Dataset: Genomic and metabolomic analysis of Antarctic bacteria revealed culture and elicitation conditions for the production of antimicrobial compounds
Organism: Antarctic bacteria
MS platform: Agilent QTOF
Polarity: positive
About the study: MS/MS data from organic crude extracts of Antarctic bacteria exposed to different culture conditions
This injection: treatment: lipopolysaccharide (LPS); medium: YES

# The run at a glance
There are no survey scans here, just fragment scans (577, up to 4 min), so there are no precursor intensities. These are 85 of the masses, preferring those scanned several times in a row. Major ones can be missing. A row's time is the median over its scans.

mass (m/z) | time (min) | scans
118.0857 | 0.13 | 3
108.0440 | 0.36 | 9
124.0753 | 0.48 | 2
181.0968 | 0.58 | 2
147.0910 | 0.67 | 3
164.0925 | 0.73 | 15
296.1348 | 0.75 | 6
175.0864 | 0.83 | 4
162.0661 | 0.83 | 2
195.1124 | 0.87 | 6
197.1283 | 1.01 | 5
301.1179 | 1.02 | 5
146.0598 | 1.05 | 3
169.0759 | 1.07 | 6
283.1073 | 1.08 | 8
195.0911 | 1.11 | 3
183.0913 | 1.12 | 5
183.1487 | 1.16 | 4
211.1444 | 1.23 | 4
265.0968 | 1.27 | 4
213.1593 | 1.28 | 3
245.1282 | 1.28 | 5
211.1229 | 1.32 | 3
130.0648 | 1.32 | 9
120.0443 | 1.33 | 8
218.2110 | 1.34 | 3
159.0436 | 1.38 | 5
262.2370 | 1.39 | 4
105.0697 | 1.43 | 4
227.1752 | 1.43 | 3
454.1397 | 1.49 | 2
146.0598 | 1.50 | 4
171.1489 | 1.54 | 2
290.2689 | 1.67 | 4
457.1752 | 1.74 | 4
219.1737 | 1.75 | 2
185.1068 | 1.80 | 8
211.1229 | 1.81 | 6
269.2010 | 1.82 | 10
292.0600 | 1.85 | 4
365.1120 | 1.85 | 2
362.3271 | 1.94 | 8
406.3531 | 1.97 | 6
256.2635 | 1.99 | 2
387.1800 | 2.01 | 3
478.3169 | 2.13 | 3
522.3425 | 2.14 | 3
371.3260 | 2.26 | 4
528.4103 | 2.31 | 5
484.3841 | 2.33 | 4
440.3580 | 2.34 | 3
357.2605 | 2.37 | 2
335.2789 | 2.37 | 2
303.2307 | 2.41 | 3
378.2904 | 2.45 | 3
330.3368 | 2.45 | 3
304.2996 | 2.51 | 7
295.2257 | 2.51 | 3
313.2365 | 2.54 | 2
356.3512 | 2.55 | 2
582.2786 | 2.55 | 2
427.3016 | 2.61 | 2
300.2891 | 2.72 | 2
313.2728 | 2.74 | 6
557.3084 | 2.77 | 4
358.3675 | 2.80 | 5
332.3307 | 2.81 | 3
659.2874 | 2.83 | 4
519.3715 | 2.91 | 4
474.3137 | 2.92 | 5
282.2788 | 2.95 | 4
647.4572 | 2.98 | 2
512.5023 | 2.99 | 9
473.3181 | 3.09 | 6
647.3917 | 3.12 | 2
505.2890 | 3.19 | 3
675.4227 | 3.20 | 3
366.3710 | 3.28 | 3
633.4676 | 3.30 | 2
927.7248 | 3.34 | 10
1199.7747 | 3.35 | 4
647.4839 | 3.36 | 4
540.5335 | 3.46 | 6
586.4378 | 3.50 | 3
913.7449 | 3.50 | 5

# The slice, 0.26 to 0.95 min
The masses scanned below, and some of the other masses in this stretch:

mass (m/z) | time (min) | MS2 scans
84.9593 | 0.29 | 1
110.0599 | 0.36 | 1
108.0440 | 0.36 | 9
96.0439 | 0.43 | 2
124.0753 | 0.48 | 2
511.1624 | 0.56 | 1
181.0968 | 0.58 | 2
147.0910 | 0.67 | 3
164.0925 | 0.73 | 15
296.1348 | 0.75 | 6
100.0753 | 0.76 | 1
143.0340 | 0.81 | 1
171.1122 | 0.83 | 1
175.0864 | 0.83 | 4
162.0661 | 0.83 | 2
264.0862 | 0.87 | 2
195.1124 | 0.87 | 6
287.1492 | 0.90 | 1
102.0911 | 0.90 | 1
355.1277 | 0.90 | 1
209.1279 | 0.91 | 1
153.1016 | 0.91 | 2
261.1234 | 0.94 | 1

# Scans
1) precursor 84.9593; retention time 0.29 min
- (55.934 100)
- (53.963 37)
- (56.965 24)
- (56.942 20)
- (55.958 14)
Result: Reads as inorganic or metal-containing ion. Confidence 0.80.

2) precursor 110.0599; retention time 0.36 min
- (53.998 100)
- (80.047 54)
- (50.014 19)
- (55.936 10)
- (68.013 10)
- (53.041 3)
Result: Likely formula C6H7NO ([M+H]+, ion C6H8NO+). Confidence 0.90.
Assigned peaks:
  53.998 C2NO+ (C4H8 lost)
  68.013 C3H2NO+ (C3H6 lost)

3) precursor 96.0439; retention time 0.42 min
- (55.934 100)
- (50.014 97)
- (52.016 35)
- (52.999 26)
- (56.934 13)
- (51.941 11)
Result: Ion formula C5H6NO+; adduct and structure open. This scan alone may not settle the call. Some main peaks are unassigned, so the spectrum may be mixed.

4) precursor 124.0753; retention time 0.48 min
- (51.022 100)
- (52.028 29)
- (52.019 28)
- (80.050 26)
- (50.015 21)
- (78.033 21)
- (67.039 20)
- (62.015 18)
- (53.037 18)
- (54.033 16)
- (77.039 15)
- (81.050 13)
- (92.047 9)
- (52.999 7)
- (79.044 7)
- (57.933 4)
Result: Likely formula C7H9NO ([M+H]+, ion C7H10NO+). Confidence 0.93.
Assigned peaks:
  51.022 C4H3+ (C3H7NO lost)
  52.019 C3H2N+ (C4H8O lost)
  53.037 C4H5+ (C3H5NO lost)
  54.033 C3H4N+ (C4H6O lost)
  77.039 C6H5+ (CH5NO lost)
  78.033 C5H4N+ (C2H6O lost)
  80.050 C5H6N+ (C2H4O lost)

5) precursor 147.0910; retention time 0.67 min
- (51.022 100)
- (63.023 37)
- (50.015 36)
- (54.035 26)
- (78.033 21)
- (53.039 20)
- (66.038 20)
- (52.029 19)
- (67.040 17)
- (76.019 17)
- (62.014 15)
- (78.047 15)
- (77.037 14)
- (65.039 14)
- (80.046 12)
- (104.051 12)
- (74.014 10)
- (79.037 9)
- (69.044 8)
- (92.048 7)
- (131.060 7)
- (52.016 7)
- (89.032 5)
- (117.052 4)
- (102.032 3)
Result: [M+H]+ of C9H10N2; best candidate, uncertain: Dimethylbenzimidazole, Cc1cc2nc[nH]c2cc1C. Confidence 0.50.
Assigned peaks:
  51.022 C4H3+ (C5H8N2 lost)
  53.039 C4H5+ (C5H6N2 lost)
  54.035 C3H4N+ (C6H7N lost)
  63.023 C5H3+ (C4H8N2 lost)
  65.039 C5H5+ (C4H6N2 lost)
  69.044 C3H5N2+ (C6H6 lost)
  77.037 C6H5+ (C3H6N2 lost)
  78.033 C5H4N+ (C4H7N lost)
  92.048 C6H6N+ (C3H5N lost)
  131.060 C8H7N2+ (CH4 lost)
Possible structures for C9H10N2 [M+H]+ (probability):
  Dimethylbenzimidazole, Cc1cc2nc[nH]c2cc1C: 50%
  1,3-Dimethylpyrrolo[1,2-a]pyrazine, Cc1cn2cccc2c(C)n1: 6%
  3,4-Dimethylpyrrolo[1,2-a]pyrazine, Cc1ncc2cccn2c1C: 5%
  other: 39%

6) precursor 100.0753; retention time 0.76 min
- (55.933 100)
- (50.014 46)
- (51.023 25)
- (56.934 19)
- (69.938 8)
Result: Ion formula probably C5H10NO+. Some main peaks are unassigned, so the spectrum may be mixed.

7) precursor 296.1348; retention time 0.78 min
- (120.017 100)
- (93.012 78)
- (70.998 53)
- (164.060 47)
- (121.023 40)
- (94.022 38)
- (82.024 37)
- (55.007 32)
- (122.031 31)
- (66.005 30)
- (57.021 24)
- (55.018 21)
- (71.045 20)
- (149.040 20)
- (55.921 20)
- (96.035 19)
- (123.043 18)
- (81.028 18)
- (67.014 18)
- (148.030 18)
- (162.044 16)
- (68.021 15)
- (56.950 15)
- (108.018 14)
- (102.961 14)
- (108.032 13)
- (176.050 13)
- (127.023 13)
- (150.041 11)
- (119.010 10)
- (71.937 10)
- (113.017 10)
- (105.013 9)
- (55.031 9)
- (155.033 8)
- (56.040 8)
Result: Ion formula C12H18N5O4+; adduct and structure open. This scan alone may not settle the call. Some main peaks are unassigned, so the spectrum may be mixed.

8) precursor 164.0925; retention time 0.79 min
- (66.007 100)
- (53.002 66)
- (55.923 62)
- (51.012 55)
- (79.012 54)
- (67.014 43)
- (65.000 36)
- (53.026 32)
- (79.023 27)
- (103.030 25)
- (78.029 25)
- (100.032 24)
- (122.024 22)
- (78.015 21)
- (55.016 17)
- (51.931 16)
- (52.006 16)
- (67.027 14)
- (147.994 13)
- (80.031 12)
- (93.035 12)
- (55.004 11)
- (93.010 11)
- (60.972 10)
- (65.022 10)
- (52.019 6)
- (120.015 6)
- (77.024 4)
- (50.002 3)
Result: Ion formula C7H10N5+; adduct and structure open. This scan alone may not settle the call. Some main peaks are unassigned, so the spectrum may be mixed.

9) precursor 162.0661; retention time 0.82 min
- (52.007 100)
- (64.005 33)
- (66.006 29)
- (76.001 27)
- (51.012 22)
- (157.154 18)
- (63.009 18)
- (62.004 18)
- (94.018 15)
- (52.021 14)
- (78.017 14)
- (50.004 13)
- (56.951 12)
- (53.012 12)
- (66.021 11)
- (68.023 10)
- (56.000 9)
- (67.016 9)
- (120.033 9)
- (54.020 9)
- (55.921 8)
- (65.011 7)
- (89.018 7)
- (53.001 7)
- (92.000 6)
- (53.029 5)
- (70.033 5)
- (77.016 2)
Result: Likely formula C8H7N3O ([M+H]+, ion C8H8N3O+). This scan alone may not settle the call. Confidence 0.74.
Assigned peaks:
  50.004 C3N+
  53.001 C3HO+
  62.004 C4N+
Possible structures for C8H7N3O [M+H]+ (probability):
  1-([1,2,4]triazolo[1,5-a]pyridin-2-yl)ethanone, CC(=O)c1nc2ccccn2n1: 13%
  other: 87%

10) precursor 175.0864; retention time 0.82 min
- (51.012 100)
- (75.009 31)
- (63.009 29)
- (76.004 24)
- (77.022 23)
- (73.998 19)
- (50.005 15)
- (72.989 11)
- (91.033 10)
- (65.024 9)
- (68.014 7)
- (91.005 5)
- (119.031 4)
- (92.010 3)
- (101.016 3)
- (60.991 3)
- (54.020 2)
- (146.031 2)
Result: Likely formula C10H10N2O ([M+H]+, ion C10H11N2O+). This scan alone may not settle the call. Confidence 0.83.
Assigned peaks:
  68.014 C3H2NO+

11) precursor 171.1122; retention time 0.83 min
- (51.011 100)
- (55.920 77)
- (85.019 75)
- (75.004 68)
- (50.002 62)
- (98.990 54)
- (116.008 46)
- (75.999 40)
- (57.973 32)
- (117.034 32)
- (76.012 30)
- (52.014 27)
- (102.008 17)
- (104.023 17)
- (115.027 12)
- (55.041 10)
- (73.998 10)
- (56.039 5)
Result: Ion formula probably C8H15N2O2+. Some main peaks are unassigned, so the spectrum may be mixed.

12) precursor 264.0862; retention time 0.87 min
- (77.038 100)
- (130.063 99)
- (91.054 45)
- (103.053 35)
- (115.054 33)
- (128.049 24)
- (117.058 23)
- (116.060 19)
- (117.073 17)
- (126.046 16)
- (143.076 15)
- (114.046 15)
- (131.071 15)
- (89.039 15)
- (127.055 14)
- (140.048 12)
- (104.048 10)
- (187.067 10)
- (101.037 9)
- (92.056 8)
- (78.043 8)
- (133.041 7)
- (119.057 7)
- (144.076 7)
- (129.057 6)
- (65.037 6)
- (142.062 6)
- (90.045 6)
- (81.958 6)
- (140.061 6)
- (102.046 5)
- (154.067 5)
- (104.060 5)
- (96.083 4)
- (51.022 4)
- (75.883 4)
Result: Likely formula C13H13NO5 ([M+H]+, ion C13H14NO5+). Confidence 0.79.
Assigned peaks:
  51.022 C4H3+
  77.038 C6H5+
  89.039 C7H5+
  91.054 C7H7+
  101.037 C8H5+
  103.053 C8H7+
  104.048 C7H6N+
  115.054 C9H7+
  127.055 C10H7+
  128.049 C9H6N+
  130.063 C9H8N+
  140.048 C10H6N+

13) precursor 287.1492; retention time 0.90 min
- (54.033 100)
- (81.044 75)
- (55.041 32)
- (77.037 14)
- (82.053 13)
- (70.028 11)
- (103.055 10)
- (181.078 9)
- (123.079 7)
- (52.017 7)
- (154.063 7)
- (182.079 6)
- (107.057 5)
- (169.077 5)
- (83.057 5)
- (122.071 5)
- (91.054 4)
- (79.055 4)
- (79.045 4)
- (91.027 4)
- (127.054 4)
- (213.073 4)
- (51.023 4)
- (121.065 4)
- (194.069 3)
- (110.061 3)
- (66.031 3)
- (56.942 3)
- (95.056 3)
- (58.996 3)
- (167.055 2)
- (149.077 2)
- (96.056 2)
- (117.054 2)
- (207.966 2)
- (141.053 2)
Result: Fragments with one fitting formula: 70.028 C3H4NO+, 54.033 C3H4N+, 52.017 C3H2N+. No formula scored well. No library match. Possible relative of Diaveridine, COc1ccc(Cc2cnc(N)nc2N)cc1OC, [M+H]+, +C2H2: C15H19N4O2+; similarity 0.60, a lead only.

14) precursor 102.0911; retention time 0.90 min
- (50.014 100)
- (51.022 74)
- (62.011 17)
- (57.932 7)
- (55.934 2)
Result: Ion formula probably C5H12NO+.

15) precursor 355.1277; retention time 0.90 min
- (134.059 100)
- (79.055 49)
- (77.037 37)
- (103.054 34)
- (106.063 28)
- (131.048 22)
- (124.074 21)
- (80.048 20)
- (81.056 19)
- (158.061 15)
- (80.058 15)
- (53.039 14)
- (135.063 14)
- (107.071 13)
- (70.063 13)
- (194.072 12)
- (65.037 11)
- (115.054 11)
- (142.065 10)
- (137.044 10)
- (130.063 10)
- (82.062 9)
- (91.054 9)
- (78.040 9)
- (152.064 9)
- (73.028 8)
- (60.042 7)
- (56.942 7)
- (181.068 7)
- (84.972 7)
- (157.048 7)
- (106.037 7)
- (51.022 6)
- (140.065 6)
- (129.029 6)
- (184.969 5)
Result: Candidate ion formulas, none certain: C19H19N2O5+ 0.66. The first would be C19H18N2O5 as [M+H]+. If C19H19N2O5+: fragments: 158.061 C10H8NO+, 157.048 C7H9O4+, 142.065 C10H8N+, 137.044 C4H9O5+, 134.059 C8H8NO+, 131.048 C9H7O+, 129.029 C4H5N2O3+, 124.074 C7H10NO+, 115.054 C9H7+, 107.071 C4H11O3+, 103.054 C8H7+, 91.054 C7H7+, 80.048 C5H6N+, 79.055 C6H7+, 77.037 C6H5+, 73.028 C3H5O2+, 53.039 C4H5+, 51.022 C4H3+. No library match.

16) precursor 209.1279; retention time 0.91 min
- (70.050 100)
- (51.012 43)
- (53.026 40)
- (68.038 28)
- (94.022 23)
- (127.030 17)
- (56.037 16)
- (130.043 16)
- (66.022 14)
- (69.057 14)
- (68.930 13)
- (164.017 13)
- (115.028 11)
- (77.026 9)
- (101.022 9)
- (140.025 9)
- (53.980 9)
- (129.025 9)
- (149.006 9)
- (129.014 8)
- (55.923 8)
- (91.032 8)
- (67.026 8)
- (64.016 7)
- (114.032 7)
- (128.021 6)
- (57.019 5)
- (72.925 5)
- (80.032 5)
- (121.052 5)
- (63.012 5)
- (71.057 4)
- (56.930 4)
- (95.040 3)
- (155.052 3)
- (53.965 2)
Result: Ion formula probably C11H17N2O2+. Another ion of the same compound would help confirm this. Some main peaks are unassigned, so the spectrum may be mixed.

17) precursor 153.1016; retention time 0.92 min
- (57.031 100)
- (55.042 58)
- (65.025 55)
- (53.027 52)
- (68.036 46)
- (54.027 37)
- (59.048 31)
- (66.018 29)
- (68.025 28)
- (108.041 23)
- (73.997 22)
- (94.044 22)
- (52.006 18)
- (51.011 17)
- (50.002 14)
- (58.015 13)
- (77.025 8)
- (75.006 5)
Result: Likely formula C8H12N2O ([M+H]+, ion C8H13N2O+). This scan alone may not settle the call. Confidence 0.74.
Assigned peaks:
  50.002 C3N+
  59.048 C3H7O+ (C5H6N2 lost)

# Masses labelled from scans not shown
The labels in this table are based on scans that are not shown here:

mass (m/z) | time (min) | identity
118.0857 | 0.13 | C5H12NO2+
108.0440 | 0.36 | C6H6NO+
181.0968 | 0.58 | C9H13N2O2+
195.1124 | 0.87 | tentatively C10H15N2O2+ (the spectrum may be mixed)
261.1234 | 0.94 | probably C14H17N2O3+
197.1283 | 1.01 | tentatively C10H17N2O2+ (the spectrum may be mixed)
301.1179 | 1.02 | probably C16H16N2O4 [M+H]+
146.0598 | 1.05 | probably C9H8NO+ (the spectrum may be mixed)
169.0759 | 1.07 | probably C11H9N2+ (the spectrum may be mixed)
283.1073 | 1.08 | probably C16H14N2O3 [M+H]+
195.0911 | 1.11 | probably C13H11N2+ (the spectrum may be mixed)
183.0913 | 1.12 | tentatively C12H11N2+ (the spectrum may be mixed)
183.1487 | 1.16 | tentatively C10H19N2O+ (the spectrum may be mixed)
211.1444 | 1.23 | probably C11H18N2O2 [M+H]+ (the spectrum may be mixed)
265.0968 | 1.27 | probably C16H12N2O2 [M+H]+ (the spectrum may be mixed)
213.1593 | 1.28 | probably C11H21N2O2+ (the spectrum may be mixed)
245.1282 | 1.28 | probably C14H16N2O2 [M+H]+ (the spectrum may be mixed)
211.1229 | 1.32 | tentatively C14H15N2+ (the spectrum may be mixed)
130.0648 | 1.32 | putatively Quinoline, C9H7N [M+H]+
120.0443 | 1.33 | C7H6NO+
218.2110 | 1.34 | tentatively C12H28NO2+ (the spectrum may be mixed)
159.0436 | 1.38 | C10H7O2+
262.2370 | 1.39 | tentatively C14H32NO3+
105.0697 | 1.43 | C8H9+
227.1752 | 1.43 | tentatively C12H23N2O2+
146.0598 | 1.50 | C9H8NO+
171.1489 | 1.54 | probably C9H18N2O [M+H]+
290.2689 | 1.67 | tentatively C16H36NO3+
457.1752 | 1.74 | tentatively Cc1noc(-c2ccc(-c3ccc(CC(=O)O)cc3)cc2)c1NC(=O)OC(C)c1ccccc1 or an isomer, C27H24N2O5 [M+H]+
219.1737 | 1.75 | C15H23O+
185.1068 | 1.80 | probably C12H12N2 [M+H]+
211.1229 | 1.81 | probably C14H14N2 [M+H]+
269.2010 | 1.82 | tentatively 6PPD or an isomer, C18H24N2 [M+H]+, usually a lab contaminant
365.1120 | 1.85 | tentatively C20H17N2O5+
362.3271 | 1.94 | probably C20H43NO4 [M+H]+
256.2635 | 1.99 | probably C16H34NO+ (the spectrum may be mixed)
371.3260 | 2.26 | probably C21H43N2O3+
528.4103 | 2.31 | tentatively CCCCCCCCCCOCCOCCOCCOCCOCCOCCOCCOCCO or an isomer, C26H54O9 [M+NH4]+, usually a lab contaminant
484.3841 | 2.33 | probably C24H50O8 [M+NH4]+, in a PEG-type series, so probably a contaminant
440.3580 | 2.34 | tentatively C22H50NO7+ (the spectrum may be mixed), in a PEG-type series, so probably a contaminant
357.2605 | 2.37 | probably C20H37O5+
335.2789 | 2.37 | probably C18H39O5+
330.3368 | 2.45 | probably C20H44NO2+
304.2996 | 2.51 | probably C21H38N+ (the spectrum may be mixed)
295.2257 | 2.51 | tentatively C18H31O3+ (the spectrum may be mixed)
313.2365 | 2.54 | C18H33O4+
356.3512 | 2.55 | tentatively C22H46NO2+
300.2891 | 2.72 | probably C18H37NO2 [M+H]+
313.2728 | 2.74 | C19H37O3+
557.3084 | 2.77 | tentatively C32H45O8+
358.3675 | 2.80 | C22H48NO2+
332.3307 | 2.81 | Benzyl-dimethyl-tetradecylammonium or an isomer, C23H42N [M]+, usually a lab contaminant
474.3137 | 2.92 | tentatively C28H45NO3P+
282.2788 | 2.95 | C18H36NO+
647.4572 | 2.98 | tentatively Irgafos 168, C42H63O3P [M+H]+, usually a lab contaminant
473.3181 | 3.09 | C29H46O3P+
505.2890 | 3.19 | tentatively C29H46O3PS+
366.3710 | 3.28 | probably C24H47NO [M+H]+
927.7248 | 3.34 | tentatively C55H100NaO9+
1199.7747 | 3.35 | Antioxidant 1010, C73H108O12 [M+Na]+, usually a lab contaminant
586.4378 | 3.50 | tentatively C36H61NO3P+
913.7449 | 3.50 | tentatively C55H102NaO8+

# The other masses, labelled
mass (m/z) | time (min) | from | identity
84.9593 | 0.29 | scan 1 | probably an inorganic or metal-containing ion
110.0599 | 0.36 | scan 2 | probably C6H7NO [M+H]+
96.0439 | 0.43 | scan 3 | probably C5H6NO+ (the spectrum may be mixed)
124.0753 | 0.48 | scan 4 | probably C7H9NO [M+H]+
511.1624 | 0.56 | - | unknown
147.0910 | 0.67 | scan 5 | tentatively Dimethylbenzimidazole, C9H10N2 [M+H]+
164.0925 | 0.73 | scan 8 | probably C7H10N5+ (the spectrum may be mixed)
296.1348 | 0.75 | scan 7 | probably C12H18N5O4+ (the spectrum may be mixed)
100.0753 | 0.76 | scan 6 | tentatively C5H10NO+ (the spectrum may be mixed)
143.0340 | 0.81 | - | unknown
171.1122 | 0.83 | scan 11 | tentatively C8H15N2O2+ (the spectrum may be mixed)
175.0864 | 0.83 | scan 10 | probably C10H10N2O [M+H]+
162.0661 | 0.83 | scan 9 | probably C8H7N3O [M+H]+
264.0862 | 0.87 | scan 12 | probably C13H13NO5 [M+H]+
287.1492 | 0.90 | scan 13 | unknown
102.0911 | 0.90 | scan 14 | tentatively C5H12NO+
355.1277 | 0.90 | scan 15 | unknown
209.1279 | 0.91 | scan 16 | tentatively C11H17N2O2+ (the spectrum may be mixed)
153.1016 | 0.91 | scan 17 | probably C8H12N2O [M+H]+
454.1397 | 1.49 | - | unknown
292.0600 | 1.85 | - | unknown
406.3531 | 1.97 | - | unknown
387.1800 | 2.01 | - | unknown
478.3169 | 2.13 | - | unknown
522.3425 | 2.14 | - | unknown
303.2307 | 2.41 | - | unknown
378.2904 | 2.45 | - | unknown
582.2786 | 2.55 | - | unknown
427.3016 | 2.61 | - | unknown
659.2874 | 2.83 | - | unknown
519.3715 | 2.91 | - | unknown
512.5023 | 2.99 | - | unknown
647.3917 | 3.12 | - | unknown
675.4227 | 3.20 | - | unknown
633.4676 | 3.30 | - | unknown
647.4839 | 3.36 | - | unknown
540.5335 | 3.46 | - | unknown